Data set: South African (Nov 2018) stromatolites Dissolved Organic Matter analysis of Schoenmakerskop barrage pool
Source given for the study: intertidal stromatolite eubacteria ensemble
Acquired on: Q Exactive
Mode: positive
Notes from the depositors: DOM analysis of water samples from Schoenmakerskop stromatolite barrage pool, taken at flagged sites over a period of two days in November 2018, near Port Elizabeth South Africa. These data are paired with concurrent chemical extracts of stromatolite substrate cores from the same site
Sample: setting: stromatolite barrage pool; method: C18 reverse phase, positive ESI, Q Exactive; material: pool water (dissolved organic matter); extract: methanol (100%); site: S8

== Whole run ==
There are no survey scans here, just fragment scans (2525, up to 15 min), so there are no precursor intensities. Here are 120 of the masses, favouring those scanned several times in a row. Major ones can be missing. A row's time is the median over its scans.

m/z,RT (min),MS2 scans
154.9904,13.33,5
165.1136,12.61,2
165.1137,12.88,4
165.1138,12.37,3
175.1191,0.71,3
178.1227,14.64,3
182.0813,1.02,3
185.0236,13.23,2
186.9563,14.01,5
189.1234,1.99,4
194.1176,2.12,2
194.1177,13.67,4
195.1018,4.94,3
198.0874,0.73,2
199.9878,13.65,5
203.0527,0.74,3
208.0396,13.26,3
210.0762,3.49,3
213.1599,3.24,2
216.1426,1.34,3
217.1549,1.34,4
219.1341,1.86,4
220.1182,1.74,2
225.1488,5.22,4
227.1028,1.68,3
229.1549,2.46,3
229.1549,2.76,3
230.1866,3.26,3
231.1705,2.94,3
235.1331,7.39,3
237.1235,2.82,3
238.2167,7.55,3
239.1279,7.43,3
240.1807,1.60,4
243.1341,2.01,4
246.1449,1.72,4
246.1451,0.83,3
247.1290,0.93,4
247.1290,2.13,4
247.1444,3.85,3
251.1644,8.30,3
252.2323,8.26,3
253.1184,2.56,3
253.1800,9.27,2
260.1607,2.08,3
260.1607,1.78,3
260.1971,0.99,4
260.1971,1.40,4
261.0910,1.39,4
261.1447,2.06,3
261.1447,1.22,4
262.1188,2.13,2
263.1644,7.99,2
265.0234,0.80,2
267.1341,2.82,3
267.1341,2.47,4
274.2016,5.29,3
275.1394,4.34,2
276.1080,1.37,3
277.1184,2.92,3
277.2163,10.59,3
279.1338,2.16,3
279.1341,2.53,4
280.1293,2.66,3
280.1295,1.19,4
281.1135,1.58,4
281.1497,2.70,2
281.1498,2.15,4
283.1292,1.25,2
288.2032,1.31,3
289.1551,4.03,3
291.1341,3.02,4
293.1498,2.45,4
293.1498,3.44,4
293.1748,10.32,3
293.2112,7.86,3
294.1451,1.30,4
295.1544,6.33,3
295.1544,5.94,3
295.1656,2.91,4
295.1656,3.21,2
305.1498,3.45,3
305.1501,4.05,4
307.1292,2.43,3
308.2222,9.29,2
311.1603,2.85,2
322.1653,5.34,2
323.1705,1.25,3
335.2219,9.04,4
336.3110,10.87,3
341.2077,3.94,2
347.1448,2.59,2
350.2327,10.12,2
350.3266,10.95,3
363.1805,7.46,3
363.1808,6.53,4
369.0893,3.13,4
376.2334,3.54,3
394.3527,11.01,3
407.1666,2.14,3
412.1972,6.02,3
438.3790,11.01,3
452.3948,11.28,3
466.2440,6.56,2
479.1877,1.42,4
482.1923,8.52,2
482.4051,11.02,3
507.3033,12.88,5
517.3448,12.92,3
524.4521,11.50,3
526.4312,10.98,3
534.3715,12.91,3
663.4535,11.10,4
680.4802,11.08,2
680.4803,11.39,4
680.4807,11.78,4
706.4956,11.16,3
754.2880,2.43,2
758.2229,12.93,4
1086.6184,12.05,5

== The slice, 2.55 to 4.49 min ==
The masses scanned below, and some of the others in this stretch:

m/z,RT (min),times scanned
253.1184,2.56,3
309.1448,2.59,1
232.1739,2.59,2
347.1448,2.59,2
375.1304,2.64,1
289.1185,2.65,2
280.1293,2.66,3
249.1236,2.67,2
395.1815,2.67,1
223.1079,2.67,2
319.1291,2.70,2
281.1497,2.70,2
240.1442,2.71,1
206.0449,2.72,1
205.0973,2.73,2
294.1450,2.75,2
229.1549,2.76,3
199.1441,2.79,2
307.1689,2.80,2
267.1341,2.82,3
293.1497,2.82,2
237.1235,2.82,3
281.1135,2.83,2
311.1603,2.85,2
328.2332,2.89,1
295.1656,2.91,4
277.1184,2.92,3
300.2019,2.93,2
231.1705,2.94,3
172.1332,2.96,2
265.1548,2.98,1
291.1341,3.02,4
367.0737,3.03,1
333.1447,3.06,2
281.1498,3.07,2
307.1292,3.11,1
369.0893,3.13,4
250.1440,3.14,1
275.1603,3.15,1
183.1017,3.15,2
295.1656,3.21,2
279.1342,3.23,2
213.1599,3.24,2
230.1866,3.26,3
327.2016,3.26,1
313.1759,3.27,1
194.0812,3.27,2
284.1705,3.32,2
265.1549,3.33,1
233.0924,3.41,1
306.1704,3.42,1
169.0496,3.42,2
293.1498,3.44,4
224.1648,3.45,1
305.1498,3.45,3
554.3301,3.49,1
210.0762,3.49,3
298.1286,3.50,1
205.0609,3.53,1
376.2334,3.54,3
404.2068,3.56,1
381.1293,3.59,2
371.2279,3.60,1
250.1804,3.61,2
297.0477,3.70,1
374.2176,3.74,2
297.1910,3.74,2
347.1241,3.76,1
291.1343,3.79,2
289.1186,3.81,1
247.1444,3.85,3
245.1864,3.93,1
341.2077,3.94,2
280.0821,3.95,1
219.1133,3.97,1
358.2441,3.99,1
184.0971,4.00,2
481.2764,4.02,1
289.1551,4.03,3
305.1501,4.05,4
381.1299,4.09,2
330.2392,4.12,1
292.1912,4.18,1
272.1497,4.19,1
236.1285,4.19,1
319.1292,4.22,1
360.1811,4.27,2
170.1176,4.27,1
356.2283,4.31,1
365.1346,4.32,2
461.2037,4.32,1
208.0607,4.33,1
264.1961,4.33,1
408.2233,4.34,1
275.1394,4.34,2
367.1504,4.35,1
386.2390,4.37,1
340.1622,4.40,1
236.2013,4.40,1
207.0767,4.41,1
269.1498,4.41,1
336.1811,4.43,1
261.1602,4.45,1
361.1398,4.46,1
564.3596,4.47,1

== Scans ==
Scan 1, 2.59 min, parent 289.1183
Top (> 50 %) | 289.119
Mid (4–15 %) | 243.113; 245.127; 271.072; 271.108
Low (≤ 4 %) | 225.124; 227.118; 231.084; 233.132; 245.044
C15H17N2O4+; most likely C15H16N2O4 as [M+H]+. No structure assigned.

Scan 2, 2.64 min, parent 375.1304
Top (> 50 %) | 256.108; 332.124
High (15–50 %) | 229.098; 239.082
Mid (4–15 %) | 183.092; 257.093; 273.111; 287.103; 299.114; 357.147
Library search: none. Ranked ion formulas (unconfirmed): C17H19N4O6+ 0.72. Top candidate: [M+H]+ of C17H18N4O6. Assuming C17H19N4O6+: fragments: 332.124 C16H18N3O5+, 299.114 C15H15N4O3+, 287.103 C15H15N2O4+, 257.093 C14H13N2O3+, 256.108 C14H14N3O2+, 239.082 C14H11N2O2+, 229.098 C13H13N2O2+, 183.092 C12H11N2+. Mass differences fit HNCO to 332.124.

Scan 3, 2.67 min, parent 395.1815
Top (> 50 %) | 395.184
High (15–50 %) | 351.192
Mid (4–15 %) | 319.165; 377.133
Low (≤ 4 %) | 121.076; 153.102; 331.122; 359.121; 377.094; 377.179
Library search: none. Ranked ion formulas (unconfirmed): C19H27N2O7+ 0.21. Mass differences fit CO2 to 351.192. Low-mass fragments fit 153.102 C8H13N2O+, 121.076 C7H9N2+.

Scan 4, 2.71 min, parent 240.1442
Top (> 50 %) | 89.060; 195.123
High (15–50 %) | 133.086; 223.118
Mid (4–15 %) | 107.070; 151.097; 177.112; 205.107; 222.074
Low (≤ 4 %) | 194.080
Ion formula C9H22NO6+; adduct and structure open.
Peak formulas, by exact mass: 223.118 C9H19O6+ | 205.107 C9H17O5+ | 195.123 C8H19O5+ | 177.112 C8H17O4+ | 151.097 C6H15O4+ | 107.070 C4H11O3+ | 89.060 C4H9O2+

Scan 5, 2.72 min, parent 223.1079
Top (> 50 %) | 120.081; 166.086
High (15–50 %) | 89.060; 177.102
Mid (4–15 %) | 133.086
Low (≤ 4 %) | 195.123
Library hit: Glycyl-L-phenylalanine; C11H14N2O3; [M+H]+; NCC(=O)NC(Cc1ccccc1)C(=O)O.
Peak formulas, by exact mass: 177.102 C10H13N2O+ | 166.086 C9H12NO2+ | 120.081 C8H10N+ phenylalanine immonium

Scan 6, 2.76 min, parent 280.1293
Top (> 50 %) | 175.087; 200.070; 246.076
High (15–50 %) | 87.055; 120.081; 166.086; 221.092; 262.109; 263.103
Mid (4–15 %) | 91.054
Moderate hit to asparaginyl-phenylalanine, O=C(N)CC(N)C(=O)NC(Cc1ccccc1)C(=O)O; C13H17N3O4 as [M+H]+. The formula is firmer than the structure.
Peak formulas, by exact mass: 263.103 C13H15N2O4+ | 221.092 C11H13N2O3+ | 200.070 C12H10NO2+ | 175.087 C10H11N2O+ | 166.086 C9H12NO2+ | 120.081 C8H10N+ | 91.054 C7H7+ | 87.055 C3H7N2O+

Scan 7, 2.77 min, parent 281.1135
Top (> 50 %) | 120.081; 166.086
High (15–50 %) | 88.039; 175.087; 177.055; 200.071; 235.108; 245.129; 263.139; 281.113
C13H16N2O5, [M+H]+: Asp-Phe or an isomer (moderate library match). NC(CC(=O)O)C(=O)NC(Cc1ccccc1)C(=O)O.
Peak formulas, by exact mass: 281.113 precursor | 235.108 C12H15N2O3+ | 200.071 C12H10NO2+ | 175.087 C10H11N2O+ | 166.086 C9H12NO2+ | 120.081 C8H10N+ | 88.039 C3H6NO2+

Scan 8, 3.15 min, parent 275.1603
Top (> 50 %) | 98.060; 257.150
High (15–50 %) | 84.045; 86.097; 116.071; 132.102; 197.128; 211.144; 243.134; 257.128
C12H23N2O5+; most likely C12H22N2O5 as [M+H]+. No structure assigned.
Peak formulas, by exact mass: 257.150 C12H21N2O4+ | 243.134 C11H19N2O4+ | 211.144 C11H19N2O2+ | 197.128 C10H17N2O2+ | 132.102 C6H14NO2+ | 116.071 C5H10NO2+ | 98.060 C5H8NO+ | 86.097 C5H12N+ | 84.045 C4H6NO+

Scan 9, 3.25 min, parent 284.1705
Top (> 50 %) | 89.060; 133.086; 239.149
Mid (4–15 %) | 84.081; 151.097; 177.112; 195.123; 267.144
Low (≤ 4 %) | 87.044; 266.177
C11H26NO7+; most likely C11H22O7 as [M+NH4]+. No structure assigned.
Peak formulas, by exact mass: 267.144 C11H23O7+ | 239.149 C10H23O6+ | 195.123 C8H19O5+ | 177.112 C8H17O4+ | 151.097 C6H15O4+ | 89.060 C4H9O2+
Chance of each structure for C11H22O7 [M+NH4]+: O=COCCOCCOCCOCCOCCO (in silico), p=21% | not listed, p=79%

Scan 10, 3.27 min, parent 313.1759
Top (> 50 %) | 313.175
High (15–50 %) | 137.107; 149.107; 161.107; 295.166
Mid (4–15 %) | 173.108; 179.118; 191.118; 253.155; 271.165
C15H25N2O5+; most likely C15H24N2O5 as [M+H]+. No structure assigned.
Peak formulas, by exact mass: 313.175 precursor | 295.166 C15H23N2O4+ | 271.165 C13H23N2O4+ | 253.155 C13H21N2O3+ | 191.118 C11H15N2O+ | 179.118 C10H15N2O+ | 161.107 C10H13N2+ | 149.107 C9H13N2+ | 137.107 C8H13N2+
Chance of each structure for C15H24N2O5 [M+H]+: CC(=O)Nc1cc(C)c(C)cc1NCC(O)C(O)C(O)CO (in silico), p=21% | not listed, p=79%

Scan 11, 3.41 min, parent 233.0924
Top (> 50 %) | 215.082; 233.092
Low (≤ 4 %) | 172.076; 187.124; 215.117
C12H13N2O3+; most likely C12H12N2O3 as [M+H]+. No structure assigned.
Peak formulas, by exact mass: 233.092 precursor | 215.082 C12H11N2O2+ | 172.076 C11H10NO+
Chance of each structure for C12H12N2O3 [M+H]+: nalidixic acid, CCn1cc(C(=O)O)c(=O)c2ccc(C)nc21, p=25% | COc1ccc2nc3n(c(=O)c2c1)CCC3O, p=7% | not listed, p=68%

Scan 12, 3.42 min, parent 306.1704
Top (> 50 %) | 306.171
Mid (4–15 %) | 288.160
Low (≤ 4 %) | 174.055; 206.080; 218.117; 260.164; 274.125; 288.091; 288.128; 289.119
C17H24NO4+; most likely C17H23NO4 as [M+H]+. No structure assigned.
Peak formulas, by exact mass: 306.171 precursor | 288.160 C17H22NO3+ | 260.164 C16H22NO2+ | 218.117 C13H16NO2+ | 206.080 C11H12NO3+ | 174.055 C10H8NO2+

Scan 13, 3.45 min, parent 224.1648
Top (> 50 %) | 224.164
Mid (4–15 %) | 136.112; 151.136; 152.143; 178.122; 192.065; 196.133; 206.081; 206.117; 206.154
C13H22NO2+; most likely C13H21NO2 as [M+H]+. No structure assigned.
Peak formulas, by exact mass: 224.164 precursor | 206.154 C13H20NO+ | 196.133 C11H18NO2+ | 178.122 C11H16NO+ | 152.143 C10H18N+ | 136.112 C9H14N+

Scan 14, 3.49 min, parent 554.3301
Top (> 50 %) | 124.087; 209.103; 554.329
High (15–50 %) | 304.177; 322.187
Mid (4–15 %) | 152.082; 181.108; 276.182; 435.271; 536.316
C25H44N7O7+; most likely C25H43N7O7 as [M+H]+. No structure assigned. Likely class: Polypeptides.
Peak formulas, by exact mass: 554.329 precursor | 435.271 C21H35N6O4+ | 322.187 C15H24N5O3+ | 304.177 C15H22N5O2+ | 276.182 C14H22N5O+ | 209.103 C9H13N4O2+ | 181.108 C8H13N4O+ | 152.082 C7H10N3O+ | 124.087 C6H10N3+

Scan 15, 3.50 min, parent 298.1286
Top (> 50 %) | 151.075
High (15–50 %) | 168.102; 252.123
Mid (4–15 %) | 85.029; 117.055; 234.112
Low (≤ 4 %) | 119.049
Tentatively COc1cc(CCNC(CCC(=O)O)C(=O)O)ccc1O or a related isomer (C14H19NO6, [M+H]+).
Peak formulas, by exact mass: 252.123 C13H18NO4+ | 234.112 C13H16NO3+ | 168.102 C9H14NO2+ | 151.075 C9H11O2+ | 117.055 C5H9O3+ | 85.029 C4H5O2+

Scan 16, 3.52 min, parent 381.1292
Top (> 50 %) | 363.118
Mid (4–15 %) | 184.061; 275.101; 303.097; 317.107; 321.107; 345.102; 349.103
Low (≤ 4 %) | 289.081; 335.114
C17H21N2O8+; most likely C17H20N2O8 as [M+H]+. No structure assigned. A better scan would help confirm this.
Peak formulas, by exact mass: 363.118 C17H19N2O7+ | 349.103 C16H17N2O7+ | 303.097 C15H15N2O5+ | 184.061 C8H10NO4+

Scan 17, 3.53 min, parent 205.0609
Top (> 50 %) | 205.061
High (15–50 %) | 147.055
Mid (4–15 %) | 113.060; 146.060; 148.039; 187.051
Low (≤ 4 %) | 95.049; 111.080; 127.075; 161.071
Tentatively O=C(O)Cn1cnc2ccccc2c1=O or a related isomer (C10H8N2O3, [M+H]+).
Peak formulas, by exact mass: 205.061 precursor | 187.051 C10H7N2O2+ | 161.071 C9H9N2O+ | 148.039 C8H6NO2+ | 147.055 C8H7N2O+ | 146.060 C9H8NO+ | 95.049 C6H7O+
Chance of each structure for C10H8N2O3 [M+H]+: O=C(O)Cn1cnc2ccccc2c1=O, p=27% | not listed, p=73%

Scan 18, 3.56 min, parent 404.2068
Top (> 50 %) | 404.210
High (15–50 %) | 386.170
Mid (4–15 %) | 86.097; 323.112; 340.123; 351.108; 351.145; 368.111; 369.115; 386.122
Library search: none. No formula scored well. Low-mass fragments fit 86.097 C5H12N+.

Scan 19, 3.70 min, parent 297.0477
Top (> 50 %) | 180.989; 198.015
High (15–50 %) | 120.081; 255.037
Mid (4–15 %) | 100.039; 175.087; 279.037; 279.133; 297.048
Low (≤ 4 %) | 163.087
C11H13N4O2S2+; most likely C11H12N4O2S2 as [M+H]+. No structure assigned. Likely class: Carboxylic acids and derivatives.
Peak formulas, by exact mass: 297.048 precursor | 279.037 C11H11N4OS2+ | 255.037 C9H11N4OS2+ | 198.015 C7H8N3S2+ | 180.989 C7H5N2S2+ | 175.087 C10H11N2O+ | 120.081 C8H10N+ | 100.039 C4H6NO2+
Chance of each structure for C11H12N4O2S2 [M+H]+: CC(=O)NCC(=O)NCc1nc(-c2nccs2)cs1 (in silico), p=15% | not listed, p=85%

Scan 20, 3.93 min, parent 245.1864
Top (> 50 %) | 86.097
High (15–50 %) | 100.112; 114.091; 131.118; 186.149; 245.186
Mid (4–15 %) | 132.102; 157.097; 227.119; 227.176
C12H25N2O3+; most likely C12H24N2O3 as [M+H]+. No structure assigned.
Peak formulas, by exact mass: 245.186 precursor | 227.176 C12H23N2O2+ | 186.149 C10H20NO2+ | 157.097 C7H13N2O2+ | 132.102 C6H14NO2+ | 131.118 C6H15N2O+ | 114.091 C6H12NO+ | 100.112 C6H14N+ | 86.097 C5H12N+

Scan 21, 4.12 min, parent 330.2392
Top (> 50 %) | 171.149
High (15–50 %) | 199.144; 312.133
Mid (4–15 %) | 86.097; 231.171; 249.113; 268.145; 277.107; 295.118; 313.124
C16H32N3O4+; most likely C16H31N3O4 as [M+H]+. No structure assigned.
Peak formulas, by exact mass: 231.171 C11H23N2O3+ | 199.144 C10H19N2O2+ | 171.149 C9H19N2O+ | 86.097 C5H12N+

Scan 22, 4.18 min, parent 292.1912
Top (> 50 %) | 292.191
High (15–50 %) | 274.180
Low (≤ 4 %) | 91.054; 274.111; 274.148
C17H26NO3+; most likely C17H25NO3 as [M+H]+. No structure assigned.
Peak formulas, by exact mass: 292.191 precursor | 274.180 C17H24NO2+ | 91.054 C7H7+

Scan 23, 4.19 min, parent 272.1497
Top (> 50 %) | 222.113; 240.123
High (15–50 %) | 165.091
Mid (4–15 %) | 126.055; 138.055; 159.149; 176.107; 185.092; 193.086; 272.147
Ion formula C13H22NO5+; adduct and structure open.
Peak formulas, by exact mass: 272.147 precursor | 240.123 C12H18NO4+ | 222.113 C12H16NO3+ | 193.086 C11H13O3+ | 176.107 C11H14NO+ | 165.091 C10H13O2+ | 138.055 C7H8NO2+ | 126.055 C6H8NO2+

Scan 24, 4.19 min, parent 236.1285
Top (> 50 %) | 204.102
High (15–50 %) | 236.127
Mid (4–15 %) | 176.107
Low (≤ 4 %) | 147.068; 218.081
C13H18NO3+; most likely C13H17NO3 as [M+H]+. No structure assigned.
Peak formulas, by exact mass: 236.127 precursor | 204.102 C12H14NO2+ | 176.107 C11H14NO+

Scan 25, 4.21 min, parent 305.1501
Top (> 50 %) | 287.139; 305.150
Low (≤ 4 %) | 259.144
Ion formula C16H21N2O4+; adduct and structure open.
Peak formulas, by exact mass: 305.150 precursor | 287.139 C16H19N2O3+ | 259.144 C15H19N2O2+
Chance of each structure for C16H20N2O4 [M+H]+: CC1CC2OC(=O)C3(CCN=N3)C2C(O)C2(C)C(=O)C=CC12, p=9% | CCC1C(=O)NC(C=C2NC(=O)C(CCC(=O)O)=C2C)=C1C, p=5% | CCC1=C(C=C2NC(=O)C(CCC(=O)O)=C2C)NC(=O)C1C, p=4% | not listed, p=82%

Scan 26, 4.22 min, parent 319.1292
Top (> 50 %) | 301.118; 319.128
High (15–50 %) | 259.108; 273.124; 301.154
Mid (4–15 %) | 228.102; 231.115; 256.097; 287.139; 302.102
Best ion formula, uncertain: C16H19N2O5+.
Peak formulas, by exact mass: 319.128 precursor | 302.102 C16H16NO5+ | 301.118 C16H17N2O4+ | 273.124 C15H17N2O3+ | 259.108 C14H15N2O3+ | 256.097 C15H14NO3+ | 228.102 C14H14NO2+

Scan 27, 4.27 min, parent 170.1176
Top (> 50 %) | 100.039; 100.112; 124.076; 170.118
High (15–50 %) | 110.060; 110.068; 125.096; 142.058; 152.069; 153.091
C9H16NO2+; most likely C9H15NO2 as [M+H]+. No structure assigned.
Peak formulas, by exact mass: 170.118 precursor | 153.091 C9H13O2+ | 125.096 C8H13O+ | 124.076 C7H10NO+ | 110.060 C6H8NO+ | 100.112 C6H14N+ | 100.039 C4H6NO2+

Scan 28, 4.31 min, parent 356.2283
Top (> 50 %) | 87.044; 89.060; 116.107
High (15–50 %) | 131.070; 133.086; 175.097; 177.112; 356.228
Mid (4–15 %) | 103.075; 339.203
Ion formula C15H34NO8+; adduct and structure open.
Peak formulas, by exact mass: 356.228 precursor | 177.112 C8H17O4+ | 175.097 C8H15O4+ | 131.070 C6H11O3+ | 103.075 C5H11O2+ | 89.060 C4H9O2+ | 87.044 C4H7O2+

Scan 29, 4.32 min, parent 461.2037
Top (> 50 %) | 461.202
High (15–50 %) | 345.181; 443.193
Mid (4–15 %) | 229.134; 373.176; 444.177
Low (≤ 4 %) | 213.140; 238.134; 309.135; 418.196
C22H29N4O7+; most likely C22H28N4O7 as [M+H]+. No structure assigned.
Peak formulas, by exact mass: 461.202 precursor | 444.177 C22H26N3O7+ | 443.193 C22H27N4O6+ | 418.196 C21H28N3O6+ | 373.176 C20H25N2O5+ | 345.181 C19H25N2O4+ | 309.135 C17H17N4O2+ | 238.134 C15H16N3+ | 229.134 C14H17N2O+

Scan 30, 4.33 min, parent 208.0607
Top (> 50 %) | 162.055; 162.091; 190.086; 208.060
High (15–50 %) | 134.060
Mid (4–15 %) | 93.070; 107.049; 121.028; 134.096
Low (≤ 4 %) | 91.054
Best ion formula, uncertain: C10H10NO4+. This spectrum alone may not be enough to confirm it.

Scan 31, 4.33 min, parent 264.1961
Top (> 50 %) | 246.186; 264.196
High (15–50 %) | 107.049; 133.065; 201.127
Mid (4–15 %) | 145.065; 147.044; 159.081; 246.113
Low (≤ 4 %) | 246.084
Likely Desvenlafaxine, CN(C)CC(c1ccc(O)cc1)C1(O)CCCCC1 (C16H25NO2, [M+H]+).
Peak formulas, by exact mass: 264.196 precursor | 246.186 C16H24NO+ | 201.127 C14H17O+ | 145.065 C10H9O+ | 133.065 C9H9O+ | 107.049 C7H7O+
Chance of each structure for C16H25NO2 [M+H]+: Desvenlafaxine, CN(C)CC(c1ccc(O)cc1)C1(O)CCCCC1, p=75% | not listed, p=25%

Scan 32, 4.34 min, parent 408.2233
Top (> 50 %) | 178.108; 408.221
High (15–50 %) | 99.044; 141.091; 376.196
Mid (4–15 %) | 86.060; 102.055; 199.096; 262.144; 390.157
Best ion formula, uncertain: C18H34NO9+.
Peak formulas, by exact mass: 408.221 precursor | 376.196 C17H30NO8+ | 262.144 C15H20NO3+ | 199.096 C10H15O4+ | 178.108 C7H16NO4+ | 141.091 C8H13O2+ | 102.055 C4H8NO2+ | 99.044 C5H7O2+ | 86.060 C4H8NO+

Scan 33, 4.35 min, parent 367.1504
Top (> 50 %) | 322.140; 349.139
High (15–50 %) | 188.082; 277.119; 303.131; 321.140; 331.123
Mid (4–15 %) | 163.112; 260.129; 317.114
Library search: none. No formula scored well. Mass differences fit H2O to 349.139. Low-mass fragments fit 163.112 C11H15O+.

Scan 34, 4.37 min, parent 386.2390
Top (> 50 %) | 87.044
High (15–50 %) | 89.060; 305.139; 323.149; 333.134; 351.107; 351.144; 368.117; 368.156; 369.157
C16H36NO9+; most likely C16H32O9 as [M+NH4]+. No structure assigned.

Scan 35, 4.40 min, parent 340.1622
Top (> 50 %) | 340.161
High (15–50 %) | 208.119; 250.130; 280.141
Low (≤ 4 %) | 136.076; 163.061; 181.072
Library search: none. No formula scored well. Mass differences fit C2H4O2 to 280.141, C5H8O4 to 208.119.

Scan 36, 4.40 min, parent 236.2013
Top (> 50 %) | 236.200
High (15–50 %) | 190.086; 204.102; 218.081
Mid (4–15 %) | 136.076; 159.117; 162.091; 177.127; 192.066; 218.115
Best ion formula, uncertain: C15H26NO+.

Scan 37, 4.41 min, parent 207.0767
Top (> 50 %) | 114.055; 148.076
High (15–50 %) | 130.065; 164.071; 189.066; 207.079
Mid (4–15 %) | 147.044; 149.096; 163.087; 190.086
Ion formula C10H11N2O3+; adduct and structure open.
Peak formulas, by exact mass: 189.066 C10H9N2O2+ | 164.071 C9H10NO2+ | 163.087 C9H11N2O+ | 148.076 C9H10NO+ | 147.044 C9H7O2+ | 130.065 C9H8N+ | 114.055 C5H8NO2+

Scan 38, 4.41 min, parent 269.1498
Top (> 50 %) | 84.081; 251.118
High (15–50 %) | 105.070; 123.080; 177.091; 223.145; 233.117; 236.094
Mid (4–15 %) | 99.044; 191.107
C13H21N2O4+; most likely C13H20N2O4 as [M+H]+. No structure assigned. Likely class: Carboxylic acids and derivatives. A better scan would help confirm this.
Peak formulas, by exact mass: 223.145 C12H19N2O2+ | 191.107 C12H15O2+ | 177.091 C11H13O2+ | 123.080 C8H11O+ | 105.070 C8H9+ | 99.044 C5H7O2+ | 84.081 C5H10N+

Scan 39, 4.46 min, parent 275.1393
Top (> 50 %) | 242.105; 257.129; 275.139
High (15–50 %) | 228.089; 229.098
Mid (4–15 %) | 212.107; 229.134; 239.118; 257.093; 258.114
C15H19N2O3+; most likely C15H18N2O3 as [M+H]+. No structure assigned.
Peak formulas, by exact mass: 275.139 precursor | 257.129 C15H17N2O2+ | 242.105 C14H14N2O2+• | 239.118 C15H15N2O+ | 229.134 C14H17N2O+ | 229.098 C13H13N2O2+ | 228.089 C13H12N2O2+• | 212.107 C14H14NO+

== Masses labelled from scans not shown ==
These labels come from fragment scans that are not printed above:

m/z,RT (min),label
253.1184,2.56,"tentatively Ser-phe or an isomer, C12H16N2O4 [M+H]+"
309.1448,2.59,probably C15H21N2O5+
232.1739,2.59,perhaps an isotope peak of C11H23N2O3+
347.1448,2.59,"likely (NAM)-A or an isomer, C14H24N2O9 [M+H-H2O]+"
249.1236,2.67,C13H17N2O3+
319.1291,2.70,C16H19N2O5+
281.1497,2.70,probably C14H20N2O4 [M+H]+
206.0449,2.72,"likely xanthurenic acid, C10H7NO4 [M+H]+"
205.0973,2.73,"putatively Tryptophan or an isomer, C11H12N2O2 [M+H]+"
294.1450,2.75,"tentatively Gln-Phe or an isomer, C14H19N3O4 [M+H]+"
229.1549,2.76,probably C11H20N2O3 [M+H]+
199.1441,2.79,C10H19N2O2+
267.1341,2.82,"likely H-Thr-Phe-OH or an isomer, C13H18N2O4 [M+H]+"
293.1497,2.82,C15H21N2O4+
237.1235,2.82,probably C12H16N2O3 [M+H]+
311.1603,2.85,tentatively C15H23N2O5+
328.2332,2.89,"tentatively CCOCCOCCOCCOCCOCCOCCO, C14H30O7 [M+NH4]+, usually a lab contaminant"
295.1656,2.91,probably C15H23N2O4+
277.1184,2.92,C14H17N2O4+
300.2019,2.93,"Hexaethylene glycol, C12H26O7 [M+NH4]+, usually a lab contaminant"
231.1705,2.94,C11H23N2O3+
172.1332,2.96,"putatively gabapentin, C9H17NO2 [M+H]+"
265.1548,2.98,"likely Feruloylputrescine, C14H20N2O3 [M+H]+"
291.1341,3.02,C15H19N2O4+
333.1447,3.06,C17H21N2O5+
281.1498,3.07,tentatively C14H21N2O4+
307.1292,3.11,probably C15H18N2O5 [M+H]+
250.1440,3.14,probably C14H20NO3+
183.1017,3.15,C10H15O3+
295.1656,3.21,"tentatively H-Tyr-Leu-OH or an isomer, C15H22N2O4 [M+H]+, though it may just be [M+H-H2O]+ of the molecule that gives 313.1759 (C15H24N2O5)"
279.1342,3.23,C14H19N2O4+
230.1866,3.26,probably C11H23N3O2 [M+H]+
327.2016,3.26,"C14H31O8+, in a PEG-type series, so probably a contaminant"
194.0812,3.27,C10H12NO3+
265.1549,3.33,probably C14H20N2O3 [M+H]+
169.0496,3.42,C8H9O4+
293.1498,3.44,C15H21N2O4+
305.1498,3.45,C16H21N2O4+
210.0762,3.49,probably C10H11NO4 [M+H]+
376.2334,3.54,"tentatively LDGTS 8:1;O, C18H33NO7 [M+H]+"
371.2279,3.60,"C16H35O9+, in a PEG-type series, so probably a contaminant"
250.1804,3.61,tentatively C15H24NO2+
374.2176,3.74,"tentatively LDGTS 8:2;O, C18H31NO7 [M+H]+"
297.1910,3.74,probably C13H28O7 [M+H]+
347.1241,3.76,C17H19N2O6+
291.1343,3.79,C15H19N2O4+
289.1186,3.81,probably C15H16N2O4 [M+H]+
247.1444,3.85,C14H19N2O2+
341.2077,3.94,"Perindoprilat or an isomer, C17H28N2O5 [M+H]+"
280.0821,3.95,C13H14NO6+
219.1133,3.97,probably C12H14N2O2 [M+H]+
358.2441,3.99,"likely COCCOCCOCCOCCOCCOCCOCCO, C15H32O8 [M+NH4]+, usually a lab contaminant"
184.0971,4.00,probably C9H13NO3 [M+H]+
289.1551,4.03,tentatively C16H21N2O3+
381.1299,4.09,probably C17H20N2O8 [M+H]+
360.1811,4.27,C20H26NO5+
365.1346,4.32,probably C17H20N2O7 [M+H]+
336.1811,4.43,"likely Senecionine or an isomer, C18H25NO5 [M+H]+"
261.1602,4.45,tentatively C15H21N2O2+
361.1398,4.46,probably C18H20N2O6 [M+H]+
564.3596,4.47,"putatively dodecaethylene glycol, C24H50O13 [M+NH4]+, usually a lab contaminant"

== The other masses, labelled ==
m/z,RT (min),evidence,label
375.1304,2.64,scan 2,unlabelled
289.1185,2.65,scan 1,probably C15H16N2O4 [M+H]+
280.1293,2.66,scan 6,"tentatively asparaginyl-phenylalanine or an isomer, C13H17N3O4 [M+H]+"
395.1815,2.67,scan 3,unlabelled
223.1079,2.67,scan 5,"putatively Glycyl-L-phenylalanine, C11H14N2O3 [M+H]+"
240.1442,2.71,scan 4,C9H22NO6+
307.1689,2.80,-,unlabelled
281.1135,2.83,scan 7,"tentatively Asp-Phe or an isomer, C13H16N2O5 [M+H]+"
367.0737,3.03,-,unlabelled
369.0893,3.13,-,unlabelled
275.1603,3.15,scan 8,probably C12H22N2O5 [M+H]+
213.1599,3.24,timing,probably [M+H-NH3]+ of the molecule that gives 230.1866 (C11H23N3O2)
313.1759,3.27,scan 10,probably C15H24N2O5 [M+H]+
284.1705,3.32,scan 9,probably C11H22O7 [M+NH4]+
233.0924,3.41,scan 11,probably C12H12N2O3 [M+H]+
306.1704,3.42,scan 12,probably C17H23NO4 [M+H]+
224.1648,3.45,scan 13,probably C13H21NO2 [M+H]+
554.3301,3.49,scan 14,probably C25H43N7O7 [M+H]+
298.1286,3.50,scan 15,"tentatively COc1cc(CCNC(CCC(=O)O)C(=O)O)ccc1O or an isomer, C14H19NO6 [M+H]+"
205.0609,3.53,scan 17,"tentatively O=C(O)Cn1cnc2ccccc2c1=O or an isomer, C10H8N2O3 [M+H]+"
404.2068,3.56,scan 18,unlabelled
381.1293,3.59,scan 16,probably C17H20N2O8 [M+H]+
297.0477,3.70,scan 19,probably C11H12N4O2S2 [M+H]+
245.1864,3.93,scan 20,probably C12H24N2O3 [M+H]+
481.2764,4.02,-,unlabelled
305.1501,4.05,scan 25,C16H21N2O4+
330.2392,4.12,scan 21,probably C16H31N3O4 [M+H]+
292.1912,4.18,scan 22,probably C17H25NO3 [M+H]+
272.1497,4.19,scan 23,C13H22NO5+
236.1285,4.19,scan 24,probably C13H17NO3 [M+H]+
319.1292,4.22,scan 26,tentatively C16H19N2O5+
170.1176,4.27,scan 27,probably C9H15NO2 [M+H]+
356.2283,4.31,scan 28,C15H34NO8+
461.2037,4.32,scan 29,probably C22H28N4O7 [M+H]+
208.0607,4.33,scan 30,tentatively C10H10NO4+
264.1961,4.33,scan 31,"likely Desvenlafaxine, C16H25NO2 [M+H]+"
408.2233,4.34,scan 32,tentatively C18H34NO9+
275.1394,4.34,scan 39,probably C15H18N2O3 [M+H]+
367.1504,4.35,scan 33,unlabelled
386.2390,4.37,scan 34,probably C16H32O9 [M+NH4]+
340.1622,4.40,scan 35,unlabelled
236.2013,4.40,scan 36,tentatively C15H26NO+
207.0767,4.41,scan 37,C10H11N2O3+
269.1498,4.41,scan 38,probably C13H20N2O4 [M+H]+

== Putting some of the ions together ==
- At 3.26 min, 2 masses probably come from one molecule, C11H23N3O2: 230.1866 [M+H]+ and 213.1599 [M+H-NH3]+.